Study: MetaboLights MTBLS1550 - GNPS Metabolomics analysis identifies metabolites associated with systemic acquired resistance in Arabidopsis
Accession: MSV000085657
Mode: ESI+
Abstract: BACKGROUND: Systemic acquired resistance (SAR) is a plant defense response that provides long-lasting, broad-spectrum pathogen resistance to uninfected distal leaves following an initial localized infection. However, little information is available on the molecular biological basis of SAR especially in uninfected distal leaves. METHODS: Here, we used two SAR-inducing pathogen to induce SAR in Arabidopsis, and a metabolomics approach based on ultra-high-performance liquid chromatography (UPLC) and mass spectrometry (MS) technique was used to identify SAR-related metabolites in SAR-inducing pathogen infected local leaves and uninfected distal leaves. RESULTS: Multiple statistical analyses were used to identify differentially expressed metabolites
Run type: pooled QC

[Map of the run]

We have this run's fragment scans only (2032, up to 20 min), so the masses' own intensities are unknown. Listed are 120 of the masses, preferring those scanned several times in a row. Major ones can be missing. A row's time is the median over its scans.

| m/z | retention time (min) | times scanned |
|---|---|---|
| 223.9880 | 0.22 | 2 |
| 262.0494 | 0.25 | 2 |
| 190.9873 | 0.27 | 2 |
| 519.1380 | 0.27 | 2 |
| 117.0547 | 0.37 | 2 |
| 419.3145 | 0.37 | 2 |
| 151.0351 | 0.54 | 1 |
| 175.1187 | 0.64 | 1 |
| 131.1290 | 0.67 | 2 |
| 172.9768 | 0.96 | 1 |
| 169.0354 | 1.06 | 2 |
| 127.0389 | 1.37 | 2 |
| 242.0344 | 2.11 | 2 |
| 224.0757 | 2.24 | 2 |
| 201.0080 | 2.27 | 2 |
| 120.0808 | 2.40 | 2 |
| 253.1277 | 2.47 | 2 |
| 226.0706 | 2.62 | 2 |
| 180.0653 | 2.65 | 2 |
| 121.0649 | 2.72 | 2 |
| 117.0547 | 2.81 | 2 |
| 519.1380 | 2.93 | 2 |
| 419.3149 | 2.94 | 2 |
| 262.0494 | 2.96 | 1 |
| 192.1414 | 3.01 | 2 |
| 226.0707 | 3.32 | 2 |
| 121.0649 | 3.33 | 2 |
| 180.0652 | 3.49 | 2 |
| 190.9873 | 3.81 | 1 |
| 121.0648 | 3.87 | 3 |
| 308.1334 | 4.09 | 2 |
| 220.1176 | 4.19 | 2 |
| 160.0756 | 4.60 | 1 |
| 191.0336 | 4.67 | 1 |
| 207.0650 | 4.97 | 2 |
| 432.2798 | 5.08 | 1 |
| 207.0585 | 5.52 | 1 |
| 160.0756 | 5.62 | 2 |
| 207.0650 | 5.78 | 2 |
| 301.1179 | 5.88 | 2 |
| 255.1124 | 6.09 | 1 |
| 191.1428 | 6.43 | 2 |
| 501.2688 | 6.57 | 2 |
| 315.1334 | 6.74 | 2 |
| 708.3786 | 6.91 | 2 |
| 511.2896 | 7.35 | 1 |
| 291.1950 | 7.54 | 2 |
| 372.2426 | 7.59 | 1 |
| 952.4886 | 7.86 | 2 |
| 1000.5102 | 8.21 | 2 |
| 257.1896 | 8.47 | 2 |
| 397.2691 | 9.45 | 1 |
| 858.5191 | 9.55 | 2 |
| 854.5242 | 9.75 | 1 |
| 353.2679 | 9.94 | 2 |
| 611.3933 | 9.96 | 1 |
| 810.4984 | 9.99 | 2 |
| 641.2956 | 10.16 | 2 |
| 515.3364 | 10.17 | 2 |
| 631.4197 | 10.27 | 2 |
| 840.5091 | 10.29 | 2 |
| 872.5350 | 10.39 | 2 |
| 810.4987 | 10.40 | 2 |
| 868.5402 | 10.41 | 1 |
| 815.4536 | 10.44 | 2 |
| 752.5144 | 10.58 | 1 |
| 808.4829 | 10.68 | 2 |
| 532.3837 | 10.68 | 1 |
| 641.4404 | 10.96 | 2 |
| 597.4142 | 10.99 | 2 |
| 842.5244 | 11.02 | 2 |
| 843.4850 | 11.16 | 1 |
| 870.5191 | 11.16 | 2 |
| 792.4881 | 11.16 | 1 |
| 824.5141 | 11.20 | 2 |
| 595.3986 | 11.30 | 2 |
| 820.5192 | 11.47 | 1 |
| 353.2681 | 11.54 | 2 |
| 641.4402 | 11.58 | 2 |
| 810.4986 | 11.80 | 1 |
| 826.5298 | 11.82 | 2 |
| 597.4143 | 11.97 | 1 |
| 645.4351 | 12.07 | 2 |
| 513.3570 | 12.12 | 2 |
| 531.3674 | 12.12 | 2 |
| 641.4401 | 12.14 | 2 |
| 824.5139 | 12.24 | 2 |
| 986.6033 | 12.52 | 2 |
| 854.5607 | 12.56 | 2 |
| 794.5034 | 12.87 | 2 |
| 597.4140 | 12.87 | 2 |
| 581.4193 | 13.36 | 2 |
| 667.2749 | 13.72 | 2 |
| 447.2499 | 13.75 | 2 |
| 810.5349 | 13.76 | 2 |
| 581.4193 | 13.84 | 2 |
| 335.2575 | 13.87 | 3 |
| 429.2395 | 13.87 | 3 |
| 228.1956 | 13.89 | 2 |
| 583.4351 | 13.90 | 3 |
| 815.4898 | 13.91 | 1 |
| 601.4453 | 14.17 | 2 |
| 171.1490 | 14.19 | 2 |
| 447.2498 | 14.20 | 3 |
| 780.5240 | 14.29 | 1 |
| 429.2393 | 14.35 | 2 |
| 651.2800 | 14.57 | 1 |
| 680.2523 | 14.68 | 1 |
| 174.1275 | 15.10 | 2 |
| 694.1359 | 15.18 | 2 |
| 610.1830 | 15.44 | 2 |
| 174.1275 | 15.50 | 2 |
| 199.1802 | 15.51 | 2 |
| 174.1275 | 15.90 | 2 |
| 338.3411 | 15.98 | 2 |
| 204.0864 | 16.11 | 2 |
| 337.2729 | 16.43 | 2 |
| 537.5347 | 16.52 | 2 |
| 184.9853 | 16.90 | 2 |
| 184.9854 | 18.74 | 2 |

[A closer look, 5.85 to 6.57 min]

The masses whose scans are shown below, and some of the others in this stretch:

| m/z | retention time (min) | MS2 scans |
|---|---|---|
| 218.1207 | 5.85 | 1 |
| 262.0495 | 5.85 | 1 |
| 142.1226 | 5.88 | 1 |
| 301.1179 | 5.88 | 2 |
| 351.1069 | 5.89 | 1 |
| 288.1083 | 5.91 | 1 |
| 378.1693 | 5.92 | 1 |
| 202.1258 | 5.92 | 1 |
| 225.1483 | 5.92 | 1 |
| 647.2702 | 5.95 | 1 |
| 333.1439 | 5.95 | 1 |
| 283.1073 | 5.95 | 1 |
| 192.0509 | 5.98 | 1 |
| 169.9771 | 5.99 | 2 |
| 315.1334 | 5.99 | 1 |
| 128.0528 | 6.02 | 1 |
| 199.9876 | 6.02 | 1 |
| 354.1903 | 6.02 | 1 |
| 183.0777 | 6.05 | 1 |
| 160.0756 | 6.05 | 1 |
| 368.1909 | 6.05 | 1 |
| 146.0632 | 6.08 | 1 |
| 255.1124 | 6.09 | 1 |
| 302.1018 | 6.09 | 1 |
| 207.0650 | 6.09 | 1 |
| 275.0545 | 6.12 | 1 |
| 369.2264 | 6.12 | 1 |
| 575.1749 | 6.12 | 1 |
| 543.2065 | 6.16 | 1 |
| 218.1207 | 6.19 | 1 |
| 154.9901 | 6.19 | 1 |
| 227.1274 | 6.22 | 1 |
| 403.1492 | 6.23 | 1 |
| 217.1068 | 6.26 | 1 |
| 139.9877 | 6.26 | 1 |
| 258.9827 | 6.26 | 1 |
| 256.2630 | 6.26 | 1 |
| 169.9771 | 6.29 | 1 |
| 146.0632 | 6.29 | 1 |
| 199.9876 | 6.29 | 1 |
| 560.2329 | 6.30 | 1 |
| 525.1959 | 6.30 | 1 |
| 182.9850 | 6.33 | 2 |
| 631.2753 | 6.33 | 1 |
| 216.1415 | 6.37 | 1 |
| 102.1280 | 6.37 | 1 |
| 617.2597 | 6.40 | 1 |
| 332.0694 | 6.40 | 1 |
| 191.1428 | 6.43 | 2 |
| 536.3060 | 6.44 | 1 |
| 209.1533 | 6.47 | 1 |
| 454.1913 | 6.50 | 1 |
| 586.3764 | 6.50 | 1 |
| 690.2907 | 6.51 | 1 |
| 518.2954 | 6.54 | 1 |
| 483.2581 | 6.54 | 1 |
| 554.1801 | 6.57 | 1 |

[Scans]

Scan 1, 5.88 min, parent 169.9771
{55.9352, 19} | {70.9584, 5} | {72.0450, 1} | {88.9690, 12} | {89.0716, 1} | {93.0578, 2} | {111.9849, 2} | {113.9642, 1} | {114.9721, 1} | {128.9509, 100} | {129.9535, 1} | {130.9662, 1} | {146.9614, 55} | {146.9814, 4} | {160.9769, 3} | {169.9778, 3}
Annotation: Reads as inorganic or metal-containing ion. Estimated probability 0.80.

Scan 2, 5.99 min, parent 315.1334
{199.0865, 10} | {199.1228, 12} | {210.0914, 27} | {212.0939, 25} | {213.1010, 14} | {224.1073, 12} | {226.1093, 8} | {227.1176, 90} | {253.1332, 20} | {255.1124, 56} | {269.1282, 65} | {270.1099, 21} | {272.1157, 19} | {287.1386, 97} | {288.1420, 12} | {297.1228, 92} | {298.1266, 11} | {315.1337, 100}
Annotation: [M+H]+ of C17H18N2O4; a weak lead is C=CC1=C(C)C(=O)NC1=Cc1[nH]c(C=O)c(CCC(=O)O)c1C or something close to it. Estimated probability 0.51. Class: Tetrapyrroles and derivatives.
Ranked candidates for C17H18N2O4 [M+H]+: C=CC1=C(C)C(=O)NC1=Cc1[nH]c(C=O)c(CCC(=O)O)c1C 0.23; C=CC1=C(C)C(=Cc2[nH]c(C=O)c(CCC(=O)O)c2C)NC1=O 0.23; not listed 0.54
Fragment ions: 315.1337: precursor; 287.1386: C16H19N2O3+ loss of CO; 272.1157: C15H16N2O3+•; 269.1282: C16H17N2O2+ loss of CH2O2; 255.1124: C15H15N2O2+ loss of C2H4O2; 253.1332: C16H17N2O+ loss of CH2O3; 227.1176: C14H15N2O+ loss of C3H4O3; 224.1073: C15H14NO+ loss of C2H5NO3; 213.1010: C10H15NO4+•; 212.0939: C13H12N2O+•; 210.0914: C14H12NO+; 199.1228: C13H15N2+; 199.0865: C12H11N2O+

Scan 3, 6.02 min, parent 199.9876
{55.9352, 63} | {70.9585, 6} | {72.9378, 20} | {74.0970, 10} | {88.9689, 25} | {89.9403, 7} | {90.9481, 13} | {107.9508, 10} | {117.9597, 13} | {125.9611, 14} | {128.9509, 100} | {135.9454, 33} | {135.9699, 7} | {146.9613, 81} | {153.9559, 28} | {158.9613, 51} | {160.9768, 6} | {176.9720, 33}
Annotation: Reads as inorganic or metal-containing ion. Estimated probability 0.80.

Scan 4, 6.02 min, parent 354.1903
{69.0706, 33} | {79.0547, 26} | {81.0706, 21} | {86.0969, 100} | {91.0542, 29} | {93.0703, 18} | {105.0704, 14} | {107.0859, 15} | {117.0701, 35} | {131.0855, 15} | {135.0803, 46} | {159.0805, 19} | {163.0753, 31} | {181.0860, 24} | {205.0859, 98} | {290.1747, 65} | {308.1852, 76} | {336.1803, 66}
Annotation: Neutral losses: H2O to 336.1803, CH2O2 to 308.1852, CH2O2 + H2O to 290.1747. Small ions: 135.0803 C9H11O+, 131.0855 C10H11+, 117.0701 C9H9+, 107.0859 C8H11+, 105.0704 C8H9+, 93.0703 C7H9+, 91.0542 C7H7+, 86.0969 C5H12N+, 81.0706 C6H9+, 79.0547 C6H7+, 69.0706 C5H9+. Often a marker: 91.0542 (benzyl or tropylium), 86.0969 (leucine or isoleucine immonium); isomers are possible.

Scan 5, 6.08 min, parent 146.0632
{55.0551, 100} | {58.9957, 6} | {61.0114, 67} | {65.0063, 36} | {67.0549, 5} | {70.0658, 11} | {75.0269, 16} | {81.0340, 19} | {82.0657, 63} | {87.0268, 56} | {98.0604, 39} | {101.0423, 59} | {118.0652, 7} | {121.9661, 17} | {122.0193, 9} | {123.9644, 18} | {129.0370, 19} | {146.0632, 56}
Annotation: Tentatively 5-methylsulfinylpentyl nitrile, C[S+]([O-])CCCCC#N (C6H11NOS, [M+H]+). Estimated probability 0.65.
Ranked candidates for C6H11NOS [M+H]+: 5-methylsulfinylpentyl nitrile, C[S+]([O-])CCCCC#N 0.65; not listed 0.35
Fragment ions: 146.0632: precursor; 129.0370: C6H9OS+ loss of NH3; 101.0423: C5H9S+ loss of CH3NO; 98.0604: C5H8NO+ loss of CH4S; 87.0268: C4H7S+ loss of C2H5NO; 82.0657: C5H8N+ loss of CH4OS; 81.0340: C5H5O+; 75.0269: C3H7S+ loss of C3H5NO; 70.0658: C4H8N+ loss of C2H4OS; 67.0549: C5H7+ loss of CH5NOS; 65.0063: CH5OS+ loss of C5H7N; 61.0114: C2H5S+ loss of C4H7NO; 58.9957: C2H3S+ loss of C4H9NO; 55.0551: C4H7+ loss of C2H5NOS

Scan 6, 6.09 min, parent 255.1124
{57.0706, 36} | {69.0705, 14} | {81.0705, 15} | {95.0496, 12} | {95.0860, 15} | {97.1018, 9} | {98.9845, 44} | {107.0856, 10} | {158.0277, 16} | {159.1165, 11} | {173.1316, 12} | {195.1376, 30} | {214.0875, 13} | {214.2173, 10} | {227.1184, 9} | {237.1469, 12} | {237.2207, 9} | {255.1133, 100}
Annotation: Ion formula probably C15H15N2O2+. The call may need more than this one scan.

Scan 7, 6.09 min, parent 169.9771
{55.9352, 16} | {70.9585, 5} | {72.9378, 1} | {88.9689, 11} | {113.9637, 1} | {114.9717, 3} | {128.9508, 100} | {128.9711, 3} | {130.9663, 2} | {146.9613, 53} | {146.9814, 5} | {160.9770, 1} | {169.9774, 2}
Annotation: Reads as inorganic or metal-containing ion. Estimated probability 0.80.

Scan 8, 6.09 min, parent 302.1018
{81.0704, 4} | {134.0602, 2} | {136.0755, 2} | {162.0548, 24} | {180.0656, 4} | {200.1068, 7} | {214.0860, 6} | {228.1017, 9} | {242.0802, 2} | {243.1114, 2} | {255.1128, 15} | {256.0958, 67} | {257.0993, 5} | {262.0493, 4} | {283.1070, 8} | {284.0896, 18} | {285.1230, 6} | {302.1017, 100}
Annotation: Ion formula probably C16H16NO5+.

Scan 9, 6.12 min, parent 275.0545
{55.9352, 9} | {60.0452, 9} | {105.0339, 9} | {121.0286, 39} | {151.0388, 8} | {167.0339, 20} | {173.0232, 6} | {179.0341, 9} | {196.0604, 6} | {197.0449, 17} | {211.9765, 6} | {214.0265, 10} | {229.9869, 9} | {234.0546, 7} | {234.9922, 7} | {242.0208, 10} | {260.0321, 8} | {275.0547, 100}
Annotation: Likely formula C14H10O6 ([M+H]+, ion C14H11O6+). Estimated probability 0.85.
Fragment ions: 275.0547: precursor; 260.0321: C13H8O6+•; 179.0341: C9H7O4+ loss of C5H4O2; 167.0339: C8H7O4+; 151.0388: C8H7O3+; 121.0286: C7H5O2+; 105.0339: C7H5O+

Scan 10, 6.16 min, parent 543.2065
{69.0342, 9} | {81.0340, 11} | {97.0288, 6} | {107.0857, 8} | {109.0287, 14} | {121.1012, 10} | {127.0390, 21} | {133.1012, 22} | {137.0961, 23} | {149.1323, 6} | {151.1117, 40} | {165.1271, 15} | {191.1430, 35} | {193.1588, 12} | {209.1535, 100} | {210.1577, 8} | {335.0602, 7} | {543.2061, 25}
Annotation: Likely formula C25H34O13 ([M+H]+, ion C25H35O13+). Estimated probability 0.84.
Ranked candidates for C25H34O13 [M+H]+: CC1=CC(=O)CC(C)(C)C1C=CC(C)OC1OC(COC(=O)CC(=O)O)C(O)C(OC(=O)CC(=O)O)C1O (in silico) 0.11; not listed 0.89
Fragment ions: 543.2061: precursor; 209.1535: C13H21O2+; 193.1588: C13H21O+; 191.1430: C13H19O+; 165.1271: C11H17O+; 151.1117: C10H15O+; 149.1323: C11H17+; 137.0961: C9H13O+; 133.1012: C10H13+; 127.0390: C6H7O3+; 121.1012: C9H13+; 109.0287: C6H5O2+; 107.0857: C8H11+; 97.0288: C5H5O2+; 81.0340: C5H5O+; 69.0342: C4H5O+

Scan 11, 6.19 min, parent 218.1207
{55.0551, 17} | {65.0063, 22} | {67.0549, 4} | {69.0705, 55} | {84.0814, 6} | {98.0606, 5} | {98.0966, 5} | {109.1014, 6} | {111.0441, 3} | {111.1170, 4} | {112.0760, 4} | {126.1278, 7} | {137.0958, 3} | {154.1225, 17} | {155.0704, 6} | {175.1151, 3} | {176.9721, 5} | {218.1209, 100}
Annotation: Ion formula probably C10H20NO2S+. Estimated probability 0.56.
Fragment ions: 218.1209: precursor; 175.1151: C9H19OS+ loss of HNCO; 154.1225: C9H16NO+ loss of CH4OS; 137.0958: C9H13O+; 126.1278: C8H16N+ loss of C2H4O2S; 112.0760: C6H10NO+; 111.1170: C8H15+; 111.0441: C6H7O2+; 109.1014: C8H13+; 98.0966: C6H12N+; 98.0606: C5H8NO+; 84.0814: C5H10N+; 69.0705: C5H9+; 67.0549: C5H7+; 65.0063: CH5OS+; 55.0551: C4H7+

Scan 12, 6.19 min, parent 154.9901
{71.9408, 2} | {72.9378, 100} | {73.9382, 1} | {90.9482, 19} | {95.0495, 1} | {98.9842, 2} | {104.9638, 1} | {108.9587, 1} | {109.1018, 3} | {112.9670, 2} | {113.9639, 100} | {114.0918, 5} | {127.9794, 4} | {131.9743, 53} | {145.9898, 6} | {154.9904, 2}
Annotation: Reads as inorganic or metal-containing ion. Estimated probability 0.80.

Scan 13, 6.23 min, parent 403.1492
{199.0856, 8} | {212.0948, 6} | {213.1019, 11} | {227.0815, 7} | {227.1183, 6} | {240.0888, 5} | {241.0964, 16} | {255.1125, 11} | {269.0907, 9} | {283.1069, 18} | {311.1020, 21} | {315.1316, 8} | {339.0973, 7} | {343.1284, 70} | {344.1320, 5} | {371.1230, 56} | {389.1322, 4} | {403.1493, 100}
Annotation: Likely formula C20H22N2O7 ([M+H]+, ion C20H23N2O7+).

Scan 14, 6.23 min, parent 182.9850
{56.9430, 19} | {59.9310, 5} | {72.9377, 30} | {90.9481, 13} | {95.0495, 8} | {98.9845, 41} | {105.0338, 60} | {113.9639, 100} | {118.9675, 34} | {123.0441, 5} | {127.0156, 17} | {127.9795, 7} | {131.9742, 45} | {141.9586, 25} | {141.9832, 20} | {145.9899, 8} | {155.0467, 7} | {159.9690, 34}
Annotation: Reads as inorganic or metal-containing ion. Estimated probability 0.80.

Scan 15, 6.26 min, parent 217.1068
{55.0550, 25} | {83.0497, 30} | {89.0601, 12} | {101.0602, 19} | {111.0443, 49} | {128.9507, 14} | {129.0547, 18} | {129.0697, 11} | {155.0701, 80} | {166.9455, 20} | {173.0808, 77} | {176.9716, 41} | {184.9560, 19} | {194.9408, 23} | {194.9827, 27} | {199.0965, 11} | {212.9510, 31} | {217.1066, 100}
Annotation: Ion formula probably C10H17O5+. Estimated probability 0.72.
Ranked candidates: Lactone G (AA-DEG), O=C1CCCCC(=O)OCCOCCO1 as [M+H]+ 0.44; bis(2-hydroxyethyl) hexanedioate, O=C(CCCCC(=O)OCCO)OCCO as [M+H-H2O]+ 0.07; not listed 0.49
Fragment ions: 217.1066: precursor; 199.0965: C10H15O4+ loss of H2O; 173.0808: C8H13O4+ loss of C2H4O; 155.0701: C8H11O3+ loss of C2H6O2; 129.0547: C6H9O3+ loss of C4H8O2; 111.0443: C6H7O2+; 101.0602: C5H9O2+; 89.0601: C4H9O2+; 83.0497: C5H7O+; 55.0550: C4H7+

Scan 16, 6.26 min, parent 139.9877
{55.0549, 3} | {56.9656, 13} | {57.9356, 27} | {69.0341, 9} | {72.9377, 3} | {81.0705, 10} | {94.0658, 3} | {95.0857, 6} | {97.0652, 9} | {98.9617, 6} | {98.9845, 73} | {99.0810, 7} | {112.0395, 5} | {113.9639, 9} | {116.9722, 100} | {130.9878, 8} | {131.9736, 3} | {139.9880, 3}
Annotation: Unknown.

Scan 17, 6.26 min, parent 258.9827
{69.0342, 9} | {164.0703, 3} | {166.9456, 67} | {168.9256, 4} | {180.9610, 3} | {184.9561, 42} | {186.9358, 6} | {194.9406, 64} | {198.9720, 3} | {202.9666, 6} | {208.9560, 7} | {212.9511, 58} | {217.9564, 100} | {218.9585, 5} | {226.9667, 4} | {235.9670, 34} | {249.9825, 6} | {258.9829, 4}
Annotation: Reads as inorganic or metal-containing ion. Estimated probability 0.80.

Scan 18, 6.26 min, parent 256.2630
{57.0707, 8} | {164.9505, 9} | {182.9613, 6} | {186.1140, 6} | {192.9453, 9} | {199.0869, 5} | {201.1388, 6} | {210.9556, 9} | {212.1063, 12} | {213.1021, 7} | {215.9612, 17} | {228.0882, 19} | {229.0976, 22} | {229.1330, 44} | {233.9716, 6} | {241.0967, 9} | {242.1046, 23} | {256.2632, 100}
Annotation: Likely formula C16H33NO ([M+H]+, ion C16H34NO+). Some main peaks are unassigned, so the spectrum may be mixed.

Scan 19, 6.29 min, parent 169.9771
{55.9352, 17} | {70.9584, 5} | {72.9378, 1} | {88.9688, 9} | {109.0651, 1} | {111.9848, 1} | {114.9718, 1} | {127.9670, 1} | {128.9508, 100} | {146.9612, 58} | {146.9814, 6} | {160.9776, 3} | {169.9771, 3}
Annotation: Reads as inorganic or metal-containing ion. Estimated probability 0.80.

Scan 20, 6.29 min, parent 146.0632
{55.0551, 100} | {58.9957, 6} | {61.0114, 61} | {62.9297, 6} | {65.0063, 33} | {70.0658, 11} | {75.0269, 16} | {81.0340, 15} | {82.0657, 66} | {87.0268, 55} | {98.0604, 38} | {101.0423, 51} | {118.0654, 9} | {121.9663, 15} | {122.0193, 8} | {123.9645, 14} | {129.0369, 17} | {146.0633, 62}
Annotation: Tentatively 5-methylsulfinylpentyl nitrile, C[S+]([O-])CCCCC#N (C6H11NOS, [M+H]+). Estimated probability 0.66. Class: Sulfoxides.
Ranked candidates for C6H11NOS [M+H]+: 5-methylsulfinylpentyl nitrile, C[S+]([O-])CCCCC#N 0.66; not listed 0.34
Fragment ions: 146.0633: precursor; 129.0369: C6H9OS+ loss of NH3; 101.0423: C5H9S+ loss of CH3NO; 98.0604: C5H8NO+ loss of CH4S; 87.0268: C4H7S+ loss of C2H5NO; 82.0657: C5H8N+ loss of CH4OS; 81.0340: C5H5O+; 75.0269: C3H7S+ loss of C3H5NO; 70.0658: C4H8N+ loss of C2H4OS; 65.0063: CH5OS+ loss of C5H7N; 61.0114: C2H5S+ loss of C4H7NO; 58.9957: C2H3S+ loss of C4H9NO; 55.0551: C4H7+ loss of C2H5NOS

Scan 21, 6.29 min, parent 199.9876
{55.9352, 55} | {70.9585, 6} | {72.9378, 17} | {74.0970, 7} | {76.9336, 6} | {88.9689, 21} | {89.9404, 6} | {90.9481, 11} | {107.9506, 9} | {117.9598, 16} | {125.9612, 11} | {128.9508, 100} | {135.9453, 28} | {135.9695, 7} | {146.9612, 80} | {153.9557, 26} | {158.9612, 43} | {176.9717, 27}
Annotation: Reads as inorganic or metal-containing ion. Estimated probability 0.80.

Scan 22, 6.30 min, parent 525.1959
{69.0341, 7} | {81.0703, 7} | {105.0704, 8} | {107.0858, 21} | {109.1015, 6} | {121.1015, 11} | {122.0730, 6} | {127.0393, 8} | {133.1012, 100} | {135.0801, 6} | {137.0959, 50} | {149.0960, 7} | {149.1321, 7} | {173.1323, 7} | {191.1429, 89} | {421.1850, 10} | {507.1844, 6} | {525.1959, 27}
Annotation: Ion formula probably C25H33O12+. Estimated probability 0.85.
Fragment ions: 525.1959: precursor; 191.1429: C13H19O+; 173.1323: C13H17+; 149.1321: C11H17+; 149.0960: C10H13O+; 137.0959: C9H13O+; 135.0801: C9H11O+; 133.1012: C10H13+; 127.0393: C6H7O3+; 121.1015: C9H13+; 109.1015: C8H13+; 107.0858: C8H11+; 105.0704: C8H9+; 81.0703: C6H9+; 69.0341: C4H5O+

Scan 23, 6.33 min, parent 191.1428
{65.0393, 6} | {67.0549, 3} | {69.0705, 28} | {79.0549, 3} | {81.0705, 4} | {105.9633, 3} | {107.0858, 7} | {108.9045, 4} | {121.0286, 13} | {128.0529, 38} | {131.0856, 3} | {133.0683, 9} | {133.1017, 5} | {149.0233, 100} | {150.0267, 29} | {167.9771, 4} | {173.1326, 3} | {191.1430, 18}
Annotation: Ion formula probably C13H19O+. Some main peaks are unassigned, so the spectrum may be mixed.

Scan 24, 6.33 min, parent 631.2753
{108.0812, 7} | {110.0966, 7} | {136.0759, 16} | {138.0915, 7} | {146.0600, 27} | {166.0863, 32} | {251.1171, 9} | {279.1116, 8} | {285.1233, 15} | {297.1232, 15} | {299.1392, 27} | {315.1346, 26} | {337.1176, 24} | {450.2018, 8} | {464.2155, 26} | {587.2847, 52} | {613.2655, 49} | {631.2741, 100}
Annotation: Likely formula C34H38N4O8 ([M+H]+, ion C34H39N4O8+). Estimated probability 0.96. Class: Tetrapyrroles and derivatives.
Ranked candidates for C34H38N4O8 [M+H]+: Brassica napus non-fluorescent chlorophyll catabolite 3, C=CC1=C(C)C(Cc2[nH]c(C3c4[nH]c(Cc5[nH]c(C=O)c(C)c5CCO)c(C)c4C(=O)C3C(=O)O)c(CCC(=O)O)c2C)NC1=O 0.45; not listed 0.55
Fragment ions: 631.2741: precursor; 613.2655: C34H37N4O7+ loss of H2O; 464.2155: C23H32N2O8+•; 450.2018: C25H28N3O5+; 315.1346: C17H19N2O4+; 299.1392: C17H19N2O3+; 297.1232: C17H17N2O3+; 285.1233: C16H17N2O3+; 279.1116: C14H17NO5+•; 166.0863: C9H12NO2+; 146.0600: C9H8NO+; 138.0915: C8H12NO+; 136.0759: C8H10NO+; 110.0966: C7H12N+; 108.0812: C7H10N+

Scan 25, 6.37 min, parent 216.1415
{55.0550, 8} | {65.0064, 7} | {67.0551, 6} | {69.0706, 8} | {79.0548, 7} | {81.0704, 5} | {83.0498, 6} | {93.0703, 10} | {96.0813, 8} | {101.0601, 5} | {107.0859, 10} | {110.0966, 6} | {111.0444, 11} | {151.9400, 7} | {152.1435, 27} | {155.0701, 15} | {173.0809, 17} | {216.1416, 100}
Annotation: Ion formula probably C11H22NOS+. The call may need more than this one scan. Estimated probability 0.54.
Fragment ions: 216.1416: precursor; 152.1435: C10H18N+ loss of CH4OS; 110.0966: C7H12N+; 107.0859: C8H11+; 96.0813: C6H10N+; 93.0703: C7H9+; 83.0498: C5H7O+; 81.0704: C6H9+; 79.0548: C6H7+; 69.0706: C5H9+; 67.0551: C5H7+; 65.0064: CH5OS+; 55.0550: C4H7+

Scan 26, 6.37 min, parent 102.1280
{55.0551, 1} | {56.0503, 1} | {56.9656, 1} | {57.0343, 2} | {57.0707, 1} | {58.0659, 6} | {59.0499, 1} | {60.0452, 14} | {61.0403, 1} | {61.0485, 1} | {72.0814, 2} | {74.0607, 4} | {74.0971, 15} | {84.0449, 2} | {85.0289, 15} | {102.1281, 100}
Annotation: Composition C6H16N+; not identified further.

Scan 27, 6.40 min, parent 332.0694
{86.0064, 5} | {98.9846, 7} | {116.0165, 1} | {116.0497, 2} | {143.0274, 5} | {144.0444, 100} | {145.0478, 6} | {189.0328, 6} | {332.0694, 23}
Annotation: Tentatively Indolokine A2, O=C(O)CNC(=O)C1CSC(C(=O)c2c[nH]c3ccccc23)=N1 (C15H13N3O4S, [M+H]+). Estimated probability 0.61.
Ranked candidates for C15H13N3O4S [M+H]+: Indolokine A2, O=C(O)CNC(=O)C1CSC(C(=O)c2c[nH]c3ccccc23)=N1 0.61; not listed 0.39
Fragment ions: 332.0694: precursor; 189.0328: C6H9N2O3S+; 144.0444: C9H6NO+; 143.0274: C5H7N2OS+; 86.0064: C3H4NS+

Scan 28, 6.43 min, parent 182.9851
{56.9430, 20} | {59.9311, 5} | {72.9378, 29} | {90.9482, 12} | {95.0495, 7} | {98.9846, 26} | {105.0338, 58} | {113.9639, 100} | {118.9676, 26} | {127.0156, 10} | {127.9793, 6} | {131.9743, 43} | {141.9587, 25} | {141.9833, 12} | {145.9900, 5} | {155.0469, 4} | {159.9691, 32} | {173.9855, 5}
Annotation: Reads as inorganic or metal-containing ion. Estimated probability 0.80.

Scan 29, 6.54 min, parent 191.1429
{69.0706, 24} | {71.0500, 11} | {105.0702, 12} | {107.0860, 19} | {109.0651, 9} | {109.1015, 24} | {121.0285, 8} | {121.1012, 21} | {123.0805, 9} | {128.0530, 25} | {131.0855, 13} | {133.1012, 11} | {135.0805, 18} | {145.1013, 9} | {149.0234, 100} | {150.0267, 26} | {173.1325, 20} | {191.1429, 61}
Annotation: Composition C13H19O+; not identified further. Estimated probability 1.00.
Fragment ions: 191.1429: precursor; 173.1325: C13H17+ loss of H2O; 145.1013: C11H13+ loss of C2H6O; 135.0805: C9H11O+ loss of C4H8; 133.1012: C10H13+ loss of C3H6O; 131.0855: C10H11+ loss of C3H8O; 123.0805: C8H11O+ loss of C5H8; 121.1012: C9H13+ loss of C4H6O; 109.1015: C8H13+ loss of C5H6O; 109.0651: C7H9O+ loss of C6H10; 107.0860: C8H11+ loss of C5H8O; 105.0702: C8H9+ loss of C5H10O; 71.0500: C4H7O+; 69.0706: C5H9+

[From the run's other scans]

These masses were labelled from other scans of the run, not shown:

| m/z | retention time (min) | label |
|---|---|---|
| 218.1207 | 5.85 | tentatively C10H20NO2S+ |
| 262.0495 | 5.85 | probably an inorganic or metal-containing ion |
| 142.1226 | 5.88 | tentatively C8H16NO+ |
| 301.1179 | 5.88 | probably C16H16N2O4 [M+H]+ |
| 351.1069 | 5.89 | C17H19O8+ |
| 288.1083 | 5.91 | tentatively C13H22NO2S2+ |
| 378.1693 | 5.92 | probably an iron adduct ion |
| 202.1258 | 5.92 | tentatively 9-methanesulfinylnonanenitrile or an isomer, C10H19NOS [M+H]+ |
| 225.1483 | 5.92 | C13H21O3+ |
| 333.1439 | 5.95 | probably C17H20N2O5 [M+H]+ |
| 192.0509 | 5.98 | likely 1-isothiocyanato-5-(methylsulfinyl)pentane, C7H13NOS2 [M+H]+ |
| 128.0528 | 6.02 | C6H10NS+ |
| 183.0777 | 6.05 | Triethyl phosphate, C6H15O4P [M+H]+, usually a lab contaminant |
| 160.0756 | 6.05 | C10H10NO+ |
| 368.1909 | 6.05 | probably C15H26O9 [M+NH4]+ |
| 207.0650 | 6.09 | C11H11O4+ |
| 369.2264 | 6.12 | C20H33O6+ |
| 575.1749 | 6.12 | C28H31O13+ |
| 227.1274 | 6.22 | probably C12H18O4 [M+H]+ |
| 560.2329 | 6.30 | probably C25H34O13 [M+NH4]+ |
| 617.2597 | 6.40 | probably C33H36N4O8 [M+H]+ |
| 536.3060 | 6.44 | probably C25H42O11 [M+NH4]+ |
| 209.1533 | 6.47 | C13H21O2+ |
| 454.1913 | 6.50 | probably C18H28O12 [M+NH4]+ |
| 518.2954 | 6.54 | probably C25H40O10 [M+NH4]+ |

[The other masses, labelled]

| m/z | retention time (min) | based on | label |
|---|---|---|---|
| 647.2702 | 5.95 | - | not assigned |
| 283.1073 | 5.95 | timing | probably [M+H-H2O]+ of the molecule that gives 301.1179 (C16H16N2O4) |
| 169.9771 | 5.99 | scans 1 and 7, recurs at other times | probably an inorganic or metal-containing ion (perhaps background, or a peak's tail) |
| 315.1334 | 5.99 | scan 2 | tentatively C=CC1=C(C)C(=O)NC1=Cc1[nH]c(C=O)c(CCC(=O)O)c1C or an isomer, C17H18N2O4 [M+H]+ |
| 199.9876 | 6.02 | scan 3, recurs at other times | probably an inorganic or metal-containing ion (perhaps background, or a peak's tail) |
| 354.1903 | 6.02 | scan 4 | not assigned |
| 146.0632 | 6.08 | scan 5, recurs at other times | tentatively 5-methylsulfinylpentyl nitrile, C6H11NOS [M+H]+ (perhaps background, or a peak's tail) |
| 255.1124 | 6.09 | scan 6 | tentatively C15H15N2O2+ |
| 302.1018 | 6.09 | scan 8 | tentatively C16H16NO5+ |
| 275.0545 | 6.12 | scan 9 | probably C14H10O6 [M+H]+ |
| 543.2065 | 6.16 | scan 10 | probably C25H34O13 [M+H]+ |
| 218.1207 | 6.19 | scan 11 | tentatively C10H20NO2S+ |
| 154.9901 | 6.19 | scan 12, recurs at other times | probably an inorganic or metal-containing ion (perhaps background, or a peak's tail) |
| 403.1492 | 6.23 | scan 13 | probably C20H22N2O7 [M+H]+ |
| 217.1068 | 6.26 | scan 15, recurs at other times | tentatively C10H17O5+ (perhaps background, or a peak's tail) |
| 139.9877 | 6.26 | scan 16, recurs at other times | not assigned (perhaps background, or a peak's tail) |
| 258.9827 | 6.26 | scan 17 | probably an inorganic or metal-containing ion |
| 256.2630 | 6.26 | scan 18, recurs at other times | probably C16H33NO [M+H]+ (the spectrum may be mixed) (perhaps background, or a peak's tail) |
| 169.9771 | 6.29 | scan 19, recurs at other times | probably an inorganic or metal-containing ion (perhaps background, or a peak's tail) |
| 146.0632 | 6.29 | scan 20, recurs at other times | tentatively 5-methylsulfinylpentyl nitrile, C6H11NOS [M+H]+ (perhaps background, or a peak's tail) |
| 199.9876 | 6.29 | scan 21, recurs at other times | probably an inorganic or metal-containing ion (perhaps background, or a peak's tail) |
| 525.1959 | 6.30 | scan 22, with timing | probably [M+H-H2O]+ of the molecule that gives 560.2329 (C25H34O13) |
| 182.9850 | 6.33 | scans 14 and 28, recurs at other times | probably an inorganic or metal-containing ion (perhaps background, or a peak's tail) |
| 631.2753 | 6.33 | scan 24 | probably C34H38N4O8 [M+H]+ |
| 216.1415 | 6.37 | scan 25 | tentatively C11H22NOS+ |
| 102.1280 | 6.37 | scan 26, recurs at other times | probably C6H16N+ (perhaps background, or a peak's tail) |
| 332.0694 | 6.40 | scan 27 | tentatively Indolokine A2, C15H13N3O4S [M+H]+ |
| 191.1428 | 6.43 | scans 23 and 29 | tentatively C13H19O+ (the spectrum may be mixed) |
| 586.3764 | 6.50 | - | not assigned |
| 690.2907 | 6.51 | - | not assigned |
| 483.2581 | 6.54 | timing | probably [M+H-H2O]+ of the molecule that gives 518.2954 (C25H40O10) |
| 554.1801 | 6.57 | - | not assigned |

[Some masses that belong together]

- At 5.88 min, 2 masses probably come from one molecule, C16H16N2O4: 301.1179 [M+H]+ and 283.1073 [M+H-H2O]+.
- At 6.30 min, 2 masses probably come from one molecule, C25H34O13: 560.2329 [M+NH4]+ and 525.1959 [M+H-H2O]+.
- At 6.54 min, 2 masses probably come from one molecule, C25H40O10: 518.2954 [M+NH4]+ and 483.2581 [M+H-H2O]+.